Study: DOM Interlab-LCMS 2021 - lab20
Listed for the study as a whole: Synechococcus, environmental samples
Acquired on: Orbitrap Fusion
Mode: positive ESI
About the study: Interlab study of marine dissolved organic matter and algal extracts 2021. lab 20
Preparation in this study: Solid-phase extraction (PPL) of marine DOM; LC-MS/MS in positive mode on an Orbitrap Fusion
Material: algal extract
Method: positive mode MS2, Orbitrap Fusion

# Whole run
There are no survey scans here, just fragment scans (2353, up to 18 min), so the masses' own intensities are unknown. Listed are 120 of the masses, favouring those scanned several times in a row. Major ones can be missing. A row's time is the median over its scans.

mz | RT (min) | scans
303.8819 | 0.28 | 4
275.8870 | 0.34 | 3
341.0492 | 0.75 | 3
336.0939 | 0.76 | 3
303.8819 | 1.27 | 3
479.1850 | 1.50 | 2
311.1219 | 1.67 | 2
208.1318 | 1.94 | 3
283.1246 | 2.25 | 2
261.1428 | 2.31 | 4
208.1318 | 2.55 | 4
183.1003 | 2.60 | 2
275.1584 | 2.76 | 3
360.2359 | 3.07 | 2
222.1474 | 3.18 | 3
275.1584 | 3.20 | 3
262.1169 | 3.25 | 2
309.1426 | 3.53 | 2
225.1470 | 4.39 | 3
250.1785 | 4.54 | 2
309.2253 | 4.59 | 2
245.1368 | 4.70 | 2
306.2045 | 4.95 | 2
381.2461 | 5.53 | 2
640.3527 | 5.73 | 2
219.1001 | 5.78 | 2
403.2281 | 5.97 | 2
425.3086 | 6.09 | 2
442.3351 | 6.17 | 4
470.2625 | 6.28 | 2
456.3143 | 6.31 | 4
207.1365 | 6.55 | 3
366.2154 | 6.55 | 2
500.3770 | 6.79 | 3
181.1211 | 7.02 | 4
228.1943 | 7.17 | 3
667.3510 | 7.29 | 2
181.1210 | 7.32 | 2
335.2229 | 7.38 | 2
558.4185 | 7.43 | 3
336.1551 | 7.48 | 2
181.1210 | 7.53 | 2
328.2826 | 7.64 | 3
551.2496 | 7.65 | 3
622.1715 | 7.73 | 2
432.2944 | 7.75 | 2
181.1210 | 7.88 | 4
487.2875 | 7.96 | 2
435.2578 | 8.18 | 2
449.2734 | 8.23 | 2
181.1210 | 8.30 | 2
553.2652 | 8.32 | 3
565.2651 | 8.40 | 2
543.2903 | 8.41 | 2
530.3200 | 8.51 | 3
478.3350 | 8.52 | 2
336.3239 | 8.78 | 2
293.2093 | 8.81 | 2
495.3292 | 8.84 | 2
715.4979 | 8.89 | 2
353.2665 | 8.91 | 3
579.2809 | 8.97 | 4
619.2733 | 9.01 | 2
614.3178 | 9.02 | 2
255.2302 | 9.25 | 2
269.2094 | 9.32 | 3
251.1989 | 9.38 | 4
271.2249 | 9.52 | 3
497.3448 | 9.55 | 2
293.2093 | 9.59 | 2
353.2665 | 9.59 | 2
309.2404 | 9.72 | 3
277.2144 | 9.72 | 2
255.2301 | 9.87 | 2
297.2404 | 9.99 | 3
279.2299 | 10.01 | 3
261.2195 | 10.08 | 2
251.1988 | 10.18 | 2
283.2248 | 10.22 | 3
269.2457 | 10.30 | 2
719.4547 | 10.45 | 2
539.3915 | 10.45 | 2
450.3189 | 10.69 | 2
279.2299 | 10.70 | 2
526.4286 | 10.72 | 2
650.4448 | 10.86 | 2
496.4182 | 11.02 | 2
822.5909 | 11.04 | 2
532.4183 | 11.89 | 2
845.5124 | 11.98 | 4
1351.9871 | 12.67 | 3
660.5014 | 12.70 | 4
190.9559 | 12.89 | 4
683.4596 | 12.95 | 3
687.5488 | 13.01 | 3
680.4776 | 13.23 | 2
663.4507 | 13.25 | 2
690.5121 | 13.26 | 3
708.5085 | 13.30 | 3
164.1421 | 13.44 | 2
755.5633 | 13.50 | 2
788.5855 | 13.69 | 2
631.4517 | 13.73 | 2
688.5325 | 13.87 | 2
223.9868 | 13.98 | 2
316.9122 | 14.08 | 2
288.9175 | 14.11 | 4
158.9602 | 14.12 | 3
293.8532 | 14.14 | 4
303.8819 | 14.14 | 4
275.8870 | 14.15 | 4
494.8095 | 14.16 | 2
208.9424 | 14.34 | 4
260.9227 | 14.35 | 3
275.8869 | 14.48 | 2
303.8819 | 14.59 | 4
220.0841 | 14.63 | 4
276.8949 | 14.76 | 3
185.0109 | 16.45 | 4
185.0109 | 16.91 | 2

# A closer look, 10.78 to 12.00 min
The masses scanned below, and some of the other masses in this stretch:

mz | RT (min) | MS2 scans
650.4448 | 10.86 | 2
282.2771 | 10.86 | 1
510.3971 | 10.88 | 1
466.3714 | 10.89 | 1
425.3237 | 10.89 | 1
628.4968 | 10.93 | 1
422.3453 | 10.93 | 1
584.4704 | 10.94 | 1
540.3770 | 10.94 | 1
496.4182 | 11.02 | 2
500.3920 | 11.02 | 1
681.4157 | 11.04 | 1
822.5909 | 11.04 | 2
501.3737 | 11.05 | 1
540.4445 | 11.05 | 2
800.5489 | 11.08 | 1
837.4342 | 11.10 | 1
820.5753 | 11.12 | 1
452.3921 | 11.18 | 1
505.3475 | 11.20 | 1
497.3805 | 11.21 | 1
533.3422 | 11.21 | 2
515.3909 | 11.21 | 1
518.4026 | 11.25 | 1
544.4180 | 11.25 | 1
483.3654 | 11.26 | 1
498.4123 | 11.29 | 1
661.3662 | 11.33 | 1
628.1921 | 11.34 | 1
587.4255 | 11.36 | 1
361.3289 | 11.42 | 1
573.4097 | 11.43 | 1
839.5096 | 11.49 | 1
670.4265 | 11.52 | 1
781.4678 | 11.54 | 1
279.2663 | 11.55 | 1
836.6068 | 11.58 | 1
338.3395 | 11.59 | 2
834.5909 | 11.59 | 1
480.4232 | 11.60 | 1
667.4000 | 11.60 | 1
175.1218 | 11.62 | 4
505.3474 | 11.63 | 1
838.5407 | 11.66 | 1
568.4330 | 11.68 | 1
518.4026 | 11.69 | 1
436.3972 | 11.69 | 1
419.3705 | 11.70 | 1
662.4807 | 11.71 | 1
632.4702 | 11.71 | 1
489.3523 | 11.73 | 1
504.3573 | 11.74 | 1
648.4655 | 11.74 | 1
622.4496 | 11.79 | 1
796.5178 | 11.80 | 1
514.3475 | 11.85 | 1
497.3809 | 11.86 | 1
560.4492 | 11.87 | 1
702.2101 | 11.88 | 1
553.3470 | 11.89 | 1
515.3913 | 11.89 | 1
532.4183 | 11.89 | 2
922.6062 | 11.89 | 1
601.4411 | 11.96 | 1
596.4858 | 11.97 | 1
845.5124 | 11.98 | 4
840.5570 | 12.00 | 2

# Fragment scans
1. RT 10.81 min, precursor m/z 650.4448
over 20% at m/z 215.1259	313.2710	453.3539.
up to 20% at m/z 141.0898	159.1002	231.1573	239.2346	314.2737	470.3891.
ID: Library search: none. Candidate ion formulas, none certain: C33H64NO11+ 0.13. By mass alone: 159.1002 C8H15O3+.

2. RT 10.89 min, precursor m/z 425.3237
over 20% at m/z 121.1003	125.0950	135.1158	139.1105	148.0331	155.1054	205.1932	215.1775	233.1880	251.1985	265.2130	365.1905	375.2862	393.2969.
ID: Tentative composition C25H45O5+.
Fragment ions:
  121.1003 C9H13+
  125.0950 C8H13O+
  135.1158 C10H15+
  139.1105 C9H15O+
  155.1054 C9H15O2+
  205.1932 C15H25+
  215.1775 C16H23+
  233.1880 C16H25O+
  251.1985 C16H27O2+
  265.2130 C17H29O2+
  375.2862 C24H39O3+
  393.2969 C24H41O4+ (loss of CH4O)

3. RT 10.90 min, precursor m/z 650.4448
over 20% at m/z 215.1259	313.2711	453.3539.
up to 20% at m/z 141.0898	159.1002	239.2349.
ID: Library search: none. Candidate ion formulas, none certain: C33H64NO11+ 0.14.

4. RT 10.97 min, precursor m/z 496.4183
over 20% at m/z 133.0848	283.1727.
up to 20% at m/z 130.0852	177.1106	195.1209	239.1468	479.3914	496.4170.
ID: Likely formula C26H54O7 ([M+NH4]+, ion C26H58NO7+). Likely class: Organooxygen compounds.
Fragment ions:
  195.1209 C8H19O5+
  239.1468 C10H23O6+
  283.1727 C12H27O7+
  496.4170 C26H58NO7+ (precursor)
Ranked candidates for C26H54O7 [M+NH4]+:
  3,6,9,12,15,18-Hexaoxadotriacontan-1-ol, CCCCCCCCCCCCCCOCCOCCOCCOCCOCCOCCO: 43%
  CCCCCCCCCCCCC(C)OCCOCCOCCOCCOCCOCCO (in silico): 7%
  none of these: 50%

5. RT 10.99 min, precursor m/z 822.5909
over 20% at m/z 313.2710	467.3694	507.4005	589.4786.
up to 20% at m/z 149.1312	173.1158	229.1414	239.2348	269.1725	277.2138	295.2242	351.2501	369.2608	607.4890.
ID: Likely formula C43H80O13 ([M+NH4]+, ion C43H84NO13+).
Fragment ions:
  229.1414 C12H21O4+
  269.1725 C15H25O4+
  277.2138 C18H29O2+
  313.2710 C19H37O3+
  351.2501 C21H35O4+
  369.2608 C21H37O5+
  467.3694 C28H51O5+

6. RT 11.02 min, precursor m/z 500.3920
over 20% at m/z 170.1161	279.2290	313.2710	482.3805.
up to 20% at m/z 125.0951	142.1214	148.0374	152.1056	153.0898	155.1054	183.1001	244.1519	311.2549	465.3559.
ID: Likely formula C28H53NO6 ([M+H]+, ion C28H54NO6+).
Fragment ions:
  125.0951 C8H13O+
  142.1214 C8H16NO+
  152.1056 C9H14NO+
  153.0898 C9H13O2+
  155.1054 C9H15O2+
  170.1161 C9H16NO2+
  183.1001 C10H15O3+
  244.1519 C12H22NO4+
  279.2290 C18H31O2+
  311.2549 C19H35O3+
  313.2710 C19H37O3+
  482.3805 C28H52NO5+ (loss of H2O)

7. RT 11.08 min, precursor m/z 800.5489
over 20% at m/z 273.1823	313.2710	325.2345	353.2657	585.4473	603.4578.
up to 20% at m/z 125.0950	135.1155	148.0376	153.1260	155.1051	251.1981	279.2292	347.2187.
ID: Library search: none. Formula: undetermined. By mass alone: 153.1260 C10H17O+, 135.1155 C10H15+.

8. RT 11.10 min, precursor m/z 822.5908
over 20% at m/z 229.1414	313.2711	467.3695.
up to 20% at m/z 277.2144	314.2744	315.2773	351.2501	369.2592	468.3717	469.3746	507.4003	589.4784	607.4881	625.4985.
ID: Likely formula C43H80O13 ([M+NH4]+, ion C43H84NO13+).
Fragment ions:
  229.1414 C12H21O4+
  277.2144 C18H29O2+
  313.2711 C19H37O3+
  351.2501 C21H35O4+
  467.3695 C28H51O5+
  625.4985 C37H69O7+

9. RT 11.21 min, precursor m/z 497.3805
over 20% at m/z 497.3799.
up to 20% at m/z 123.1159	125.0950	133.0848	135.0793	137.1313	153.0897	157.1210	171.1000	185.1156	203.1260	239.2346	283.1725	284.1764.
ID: Ion formula C29H53O6+; adduct and structure open. This ion alone may not settle the call.
Fragment ions:
  123.1159 C9H15+
  125.0950 C8H13O+
  135.0793 C9H11O+
  137.1313 C10H17+
  153.0897 C9H13O2+
  157.1210 C9H17O2+
  171.1000 C9H15O3+
  185.1156 C10H17O3+
  203.1260 C10H19O4+
  239.2346 C16H31O+
  497.3799 C29H53O6+ (precursor)

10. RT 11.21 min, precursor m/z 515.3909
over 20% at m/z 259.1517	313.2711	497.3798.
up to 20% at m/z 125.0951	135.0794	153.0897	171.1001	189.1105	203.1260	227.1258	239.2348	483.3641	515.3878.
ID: Likely formula C29H54O7 ([M+H]+, ion C29H55O7+). Likely class: Glycerolipids.
Fragment ions:
  125.0951 C8H13O+
  153.0897 C9H13O2+
  189.1105 C9H17O4+
  203.1260 C10H19O4+
  227.1258 C12H19O4+
  259.1517 C13H23O5+
  313.2711 C19H37O3+
  497.3798 C29H53O6+ (loss of H2O)
  515.3878 C29H55O7+ (precursor)
Ranked candidates for C29H54O7 [M+H]+:
  CCCCCCCCCCCCCCCC(=O)OCC(CO)OC(=O)CCCCCCCC(=O)OC (in silico): 9%
  CCCCCCCCCCCCCCCC(=O)OC(CO)COC(=O)CCCCCCCC(=O)OC (in silico): 7%
  none of these: 84%

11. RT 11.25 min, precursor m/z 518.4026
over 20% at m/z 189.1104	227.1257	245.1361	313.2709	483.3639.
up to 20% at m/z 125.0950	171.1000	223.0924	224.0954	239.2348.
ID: Tentative composition C28H56NO7+.
Fragment ions:
  125.0950 C8H13O+
  171.1000 C9H15O3+
  189.1104 C9H17O4+
  227.1257 C12H19O4+
  245.1361 C12H21O5+
  313.2709 C19H37O3+
  483.3639 C28H51O6+ (loss of H2O + NH3)

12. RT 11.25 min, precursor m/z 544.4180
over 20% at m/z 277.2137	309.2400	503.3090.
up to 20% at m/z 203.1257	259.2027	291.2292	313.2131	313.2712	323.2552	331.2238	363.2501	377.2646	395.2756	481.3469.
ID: Tentative composition C30H58NO7+. A better scan would help confirm this.

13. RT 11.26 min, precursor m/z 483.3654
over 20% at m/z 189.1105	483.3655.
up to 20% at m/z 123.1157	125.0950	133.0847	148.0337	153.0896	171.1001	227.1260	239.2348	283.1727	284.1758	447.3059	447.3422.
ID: Ion formula C28H51O6+; adduct and structure open. Possibly formed in the source.
Fragment ions:
  123.1157 C9H15+
  125.0950 C8H13O+
  153.0896 C9H13O2+
  171.1001 C9H15O3+
  189.1105 C9H17O4+
  227.1260 C12H19O4+
  239.2348 C16H31O+
  447.3422 C28H47O4+ (loss of 2 H2O)
  483.3655 C28H51O6+ (precursor)

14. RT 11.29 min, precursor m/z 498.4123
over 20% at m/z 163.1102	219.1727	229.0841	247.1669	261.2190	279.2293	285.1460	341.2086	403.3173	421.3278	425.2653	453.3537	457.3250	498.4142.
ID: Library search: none. Formula: undetermined. Neutral losses: C2H7N to 453.3537. By mass alone: 163.1102 C11H15O+.

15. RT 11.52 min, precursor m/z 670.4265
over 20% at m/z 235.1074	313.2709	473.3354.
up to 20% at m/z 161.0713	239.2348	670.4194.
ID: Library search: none. Candidate ion formulas, none certain: C32H65NO11P+ 0.20.

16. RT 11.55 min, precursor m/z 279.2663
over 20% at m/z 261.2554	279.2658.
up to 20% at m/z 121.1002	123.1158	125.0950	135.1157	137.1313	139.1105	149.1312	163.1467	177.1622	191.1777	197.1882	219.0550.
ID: Ion formula C19H35O+; adduct and structure open.
Fragment ions:
  121.1002 C9H13+
  123.1158 C9H15+
  125.0950 C8H13O+
  135.1157 C10H15+
  137.1313 C10H17+
  139.1105 C9H15O+
  149.1312 C11H17+
  163.1467 C12H19+
  177.1622 C13H21+
  191.1777 C14H23+ (loss of C5H12O)
  197.1882 C13H25O+ (loss of C6H10)
  261.2554 C19H33+ (loss of H2O)
  279.2658 C19H35O+ (precursor)

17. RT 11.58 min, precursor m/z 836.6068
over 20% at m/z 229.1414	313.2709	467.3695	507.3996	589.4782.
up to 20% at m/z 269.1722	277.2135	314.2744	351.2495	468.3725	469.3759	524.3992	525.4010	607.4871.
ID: Likely formula C44H82O13 ([M+NH4]+, ion C44H86NO13+).
Fragment ions:
  229.1414 C12H21O4+
  269.1722 C15H25O4+
  277.2135 C18H29O2+
  313.2709 C19H37O3+
  351.2495 C21H35O4+
  467.3695 C28H51O5+

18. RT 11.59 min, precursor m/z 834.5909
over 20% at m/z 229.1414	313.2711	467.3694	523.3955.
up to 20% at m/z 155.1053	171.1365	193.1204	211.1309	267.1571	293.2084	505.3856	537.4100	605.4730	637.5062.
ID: Likely formula C44H80O13 ([M+NH4]+, ion C44H84NO13+).
Fragment ions:
  155.1053 C9H15O2+
  171.1365 C10H19O2+
  193.1204 C12H17O2+
  211.1309 C12H19O3+
  229.1414 C12H21O4+
  267.1571 C15H23O4+
  293.2084 C18H29O3+
  313.2711 C19H37O3+
  467.3694 C28H51O5+
  523.3955 C31H55O6+
  537.4100 C32H57O6+

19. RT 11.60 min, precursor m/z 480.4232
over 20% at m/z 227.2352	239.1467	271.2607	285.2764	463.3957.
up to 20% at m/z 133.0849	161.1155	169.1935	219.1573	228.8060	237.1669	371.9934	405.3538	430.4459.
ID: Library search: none. Formula: undetermined. Neutral losses: NH3 to 463.3957. By mass alone: 169.1935 C12H25+, 161.1155 C8H17O3+, 133.0849 C6H13O3+.

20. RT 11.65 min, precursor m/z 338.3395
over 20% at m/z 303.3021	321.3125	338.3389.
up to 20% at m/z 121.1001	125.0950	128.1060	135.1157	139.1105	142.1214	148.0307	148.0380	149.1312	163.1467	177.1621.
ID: [M+H]+ of C22H43NO. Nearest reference: FA 22:1 amide; the fit is partial. Class: fatty acid amide.
Fragment ions:
  121.1001 C9H13+
  128.1060 C7H14NO+
  135.1157 C10H15+
  139.1105 C9H15O+
  142.1214 C8H16NO+
  149.1312 C11H17+
  163.1467 C12H19+
  177.1621 C13H21+
  303.3021 C22H39+ (loss of H2O + NH3)
  321.3125 C22H41O+ (loss of NH3)
  338.3389 C22H44NO+ (precursor)

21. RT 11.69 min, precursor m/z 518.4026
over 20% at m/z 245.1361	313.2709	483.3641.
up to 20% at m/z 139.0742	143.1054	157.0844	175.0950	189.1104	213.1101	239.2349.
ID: Tentative composition C28H56NO7+.
Fragment ions:
  139.0742 C8H11O2+
  157.0844 C8H13O3+
  175.0950 C8H15O4+
  189.1104 C9H17O4+
  213.1101 C11H17O4+
  245.1361 C12H21O5+
  313.2709 C19H37O3+
  483.3641 C28H51O6+ (loss of H2O + NH3)

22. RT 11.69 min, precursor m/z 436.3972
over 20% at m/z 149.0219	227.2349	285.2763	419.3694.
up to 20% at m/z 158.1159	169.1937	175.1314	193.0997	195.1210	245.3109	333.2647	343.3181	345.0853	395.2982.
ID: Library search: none. Formula: undetermined. Neutral losses: NH3 to 419.3694. By mass alone: 169.1937 C12H25+, 158.1159 C8H16NO2+.

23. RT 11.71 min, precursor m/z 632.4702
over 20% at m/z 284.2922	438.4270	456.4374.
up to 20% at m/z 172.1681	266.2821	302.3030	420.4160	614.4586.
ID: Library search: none. Candidate ion formulas, none certain: C34H66NO9+ 0.68. The first would be C34H65NO9 as [M+H]+. Under C34H66NO9+: assigned ions: 614.4586 C34H64NO8+, 456.4374 C28H58NO3+, 438.4270 C28H56NO2+, 302.3030 C18H40NO2+, 284.2922 C18H38NO+, 266.2821 C18H36N+, 172.1681 C10H22NO+. Neutral losses: C6H8O6 to 456.4374.

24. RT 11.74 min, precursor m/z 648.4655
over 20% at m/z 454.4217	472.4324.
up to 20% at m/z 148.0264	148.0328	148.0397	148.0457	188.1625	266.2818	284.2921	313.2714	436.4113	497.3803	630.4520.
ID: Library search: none. Formula: undetermined. Neutral losses: C6H8O6 to 472.4324.

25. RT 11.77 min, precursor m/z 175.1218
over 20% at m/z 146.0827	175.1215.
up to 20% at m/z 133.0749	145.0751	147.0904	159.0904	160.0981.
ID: Likely formula C11H14N2 ([M+H]+, ion C11H15N2+).
Fragment ions:
  146.0827 C9H10N2+•
  147.0904 C9H11N2+ (loss of C2H4)
  159.0904 C10H11N2+ (loss of CH4)
  160.0981 C10H12N2+•
  175.1215 C11H15N2+ (precursor)
Ranked candidates:
  6-methyl-2-propyl-1H-benzimidazole, CCCc1nc2ccc(C)cc2[nH]1 as [M+H]+: 19%
  1-ethyl-2,3-dimethylbenzimidazol-3-ium, CCn1c(C)[n+](C)c2ccccc21 as [M]+: 3%
  none of these: 78%

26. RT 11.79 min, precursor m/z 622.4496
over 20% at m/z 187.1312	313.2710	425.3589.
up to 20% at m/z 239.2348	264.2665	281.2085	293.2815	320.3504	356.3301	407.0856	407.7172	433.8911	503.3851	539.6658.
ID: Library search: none. Candidate ion formulas, none certain: C32H64NO10+ 0.21.

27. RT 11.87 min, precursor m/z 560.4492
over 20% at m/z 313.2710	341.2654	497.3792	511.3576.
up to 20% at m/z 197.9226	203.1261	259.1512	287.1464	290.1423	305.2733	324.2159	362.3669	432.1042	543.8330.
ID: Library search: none. Candidate ion formulas, none certain: C31H62NO7+ 0.44.

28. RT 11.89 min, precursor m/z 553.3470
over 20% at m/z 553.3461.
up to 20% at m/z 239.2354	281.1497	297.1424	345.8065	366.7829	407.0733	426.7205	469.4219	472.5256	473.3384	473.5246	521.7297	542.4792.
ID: Tentative composition C29H54KO7+. This ion alone may not settle the call.

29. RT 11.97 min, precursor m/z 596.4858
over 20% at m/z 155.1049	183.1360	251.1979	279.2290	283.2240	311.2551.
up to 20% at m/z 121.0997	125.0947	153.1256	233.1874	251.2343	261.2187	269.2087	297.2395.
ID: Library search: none. Candidate ion formulas, none certain: C35H66NO6+ 0.45. By mass alone: 155.1049 C9H15O2+, 153.1256 C10H17O+, 125.0947 C8H13O+, 121.0997 C9H13+.

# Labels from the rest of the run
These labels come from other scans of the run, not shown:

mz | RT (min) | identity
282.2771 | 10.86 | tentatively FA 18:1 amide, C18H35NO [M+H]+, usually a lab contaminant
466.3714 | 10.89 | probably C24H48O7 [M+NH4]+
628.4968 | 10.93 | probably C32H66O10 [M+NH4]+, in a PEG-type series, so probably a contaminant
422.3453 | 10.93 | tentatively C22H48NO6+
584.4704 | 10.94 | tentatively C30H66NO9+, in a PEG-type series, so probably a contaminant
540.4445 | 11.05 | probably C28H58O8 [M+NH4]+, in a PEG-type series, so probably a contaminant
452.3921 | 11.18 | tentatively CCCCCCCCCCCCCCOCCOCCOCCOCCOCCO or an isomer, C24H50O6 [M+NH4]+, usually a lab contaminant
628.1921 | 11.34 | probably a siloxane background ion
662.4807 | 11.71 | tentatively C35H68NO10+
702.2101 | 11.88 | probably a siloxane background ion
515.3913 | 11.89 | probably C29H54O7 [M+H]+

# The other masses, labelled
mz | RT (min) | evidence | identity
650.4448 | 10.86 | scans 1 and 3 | unknown
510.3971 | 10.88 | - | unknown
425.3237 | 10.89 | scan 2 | tentatively C25H45O5+
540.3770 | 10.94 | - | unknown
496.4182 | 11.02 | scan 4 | probably C26H54O7 [M+NH4]+, in a PEG-type series, so probably a contaminant
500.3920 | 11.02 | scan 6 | probably C28H53NO6 [M+H]+
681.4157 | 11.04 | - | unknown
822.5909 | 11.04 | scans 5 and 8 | probably C43H80O13 [M+NH4]+
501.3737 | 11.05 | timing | probably [M+Na]+ of the molecule that gives 496.4182 (C26H54O7), in a PEG-type series, so probably a contaminant
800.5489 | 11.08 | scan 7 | unknown
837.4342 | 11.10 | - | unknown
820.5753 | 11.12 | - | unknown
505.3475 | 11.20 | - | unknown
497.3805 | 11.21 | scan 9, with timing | probably [M+H-H2O]+ of the molecule that gives 515.3909 (C29H54O7)
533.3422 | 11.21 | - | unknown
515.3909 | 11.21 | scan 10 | probably C29H54O7 [M+H]+
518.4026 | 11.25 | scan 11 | tentatively C28H56NO7+
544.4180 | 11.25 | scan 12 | tentatively C30H58NO7+
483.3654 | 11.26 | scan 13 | probably C28H51O6+
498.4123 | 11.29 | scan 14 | unknown
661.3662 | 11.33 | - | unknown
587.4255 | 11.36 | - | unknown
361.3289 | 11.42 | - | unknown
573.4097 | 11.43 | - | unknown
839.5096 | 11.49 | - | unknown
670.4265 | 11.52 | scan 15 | unknown
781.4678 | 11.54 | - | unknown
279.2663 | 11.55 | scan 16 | C19H35O+
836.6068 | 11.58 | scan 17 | probably C44H82O13 [M+NH4]+
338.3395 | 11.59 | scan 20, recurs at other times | tentatively FA 22:1 amide or an isomer, C22H43NO [M+H]+, usually a lab contaminant (perhaps background, or a peak's tail)
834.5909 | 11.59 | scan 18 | probably C44H80O13 [M+NH4]+
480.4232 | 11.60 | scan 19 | unknown
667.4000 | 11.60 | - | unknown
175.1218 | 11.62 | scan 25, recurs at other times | probably C11H14N2 [M+H]+ (perhaps background, or a peak's tail)
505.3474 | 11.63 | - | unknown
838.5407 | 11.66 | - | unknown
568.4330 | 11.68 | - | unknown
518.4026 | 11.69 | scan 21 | tentatively C28H56NO7+
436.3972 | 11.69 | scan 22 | unknown
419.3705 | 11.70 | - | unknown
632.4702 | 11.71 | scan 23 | unknown
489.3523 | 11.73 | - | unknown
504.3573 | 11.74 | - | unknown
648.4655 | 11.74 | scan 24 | unknown
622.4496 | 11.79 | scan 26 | unknown
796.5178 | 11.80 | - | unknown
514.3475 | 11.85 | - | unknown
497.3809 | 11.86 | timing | probably [M+H-H2O]+ of the molecule that gives 515.3913 (C29H54O7)
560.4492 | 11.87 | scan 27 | unknown
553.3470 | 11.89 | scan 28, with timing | probably [M+K]+ of the molecule that gives 515.3913 (C29H54O7)
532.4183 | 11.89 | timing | probably [M+NH4]+ of the molecule that gives 515.3913 (C29H54O7)
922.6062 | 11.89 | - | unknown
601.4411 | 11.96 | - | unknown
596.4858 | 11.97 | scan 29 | unknown
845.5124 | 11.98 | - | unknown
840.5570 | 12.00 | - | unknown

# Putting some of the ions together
- At 11.02 min, 2 masses probably come from one molecule, C26H54O7, in a PEG-type series, so probably a contaminant: 496.4182 [M+NH4]+ and 501.3737 [M+Na]+.
- At 11.21 min, 2 masses probably come from one molecule, C29H54O7: 515.3909 [M+H]+ and 497.3805 [M+H-H2O]+.
- At 11.89 min, 4 masses probably come from one molecule, C29H54O7: 515.3913 [M+H]+, 532.4183 [M+NH4]+, 553.3470 [M+K]+ and 497.3809 [M+H-H2O]+.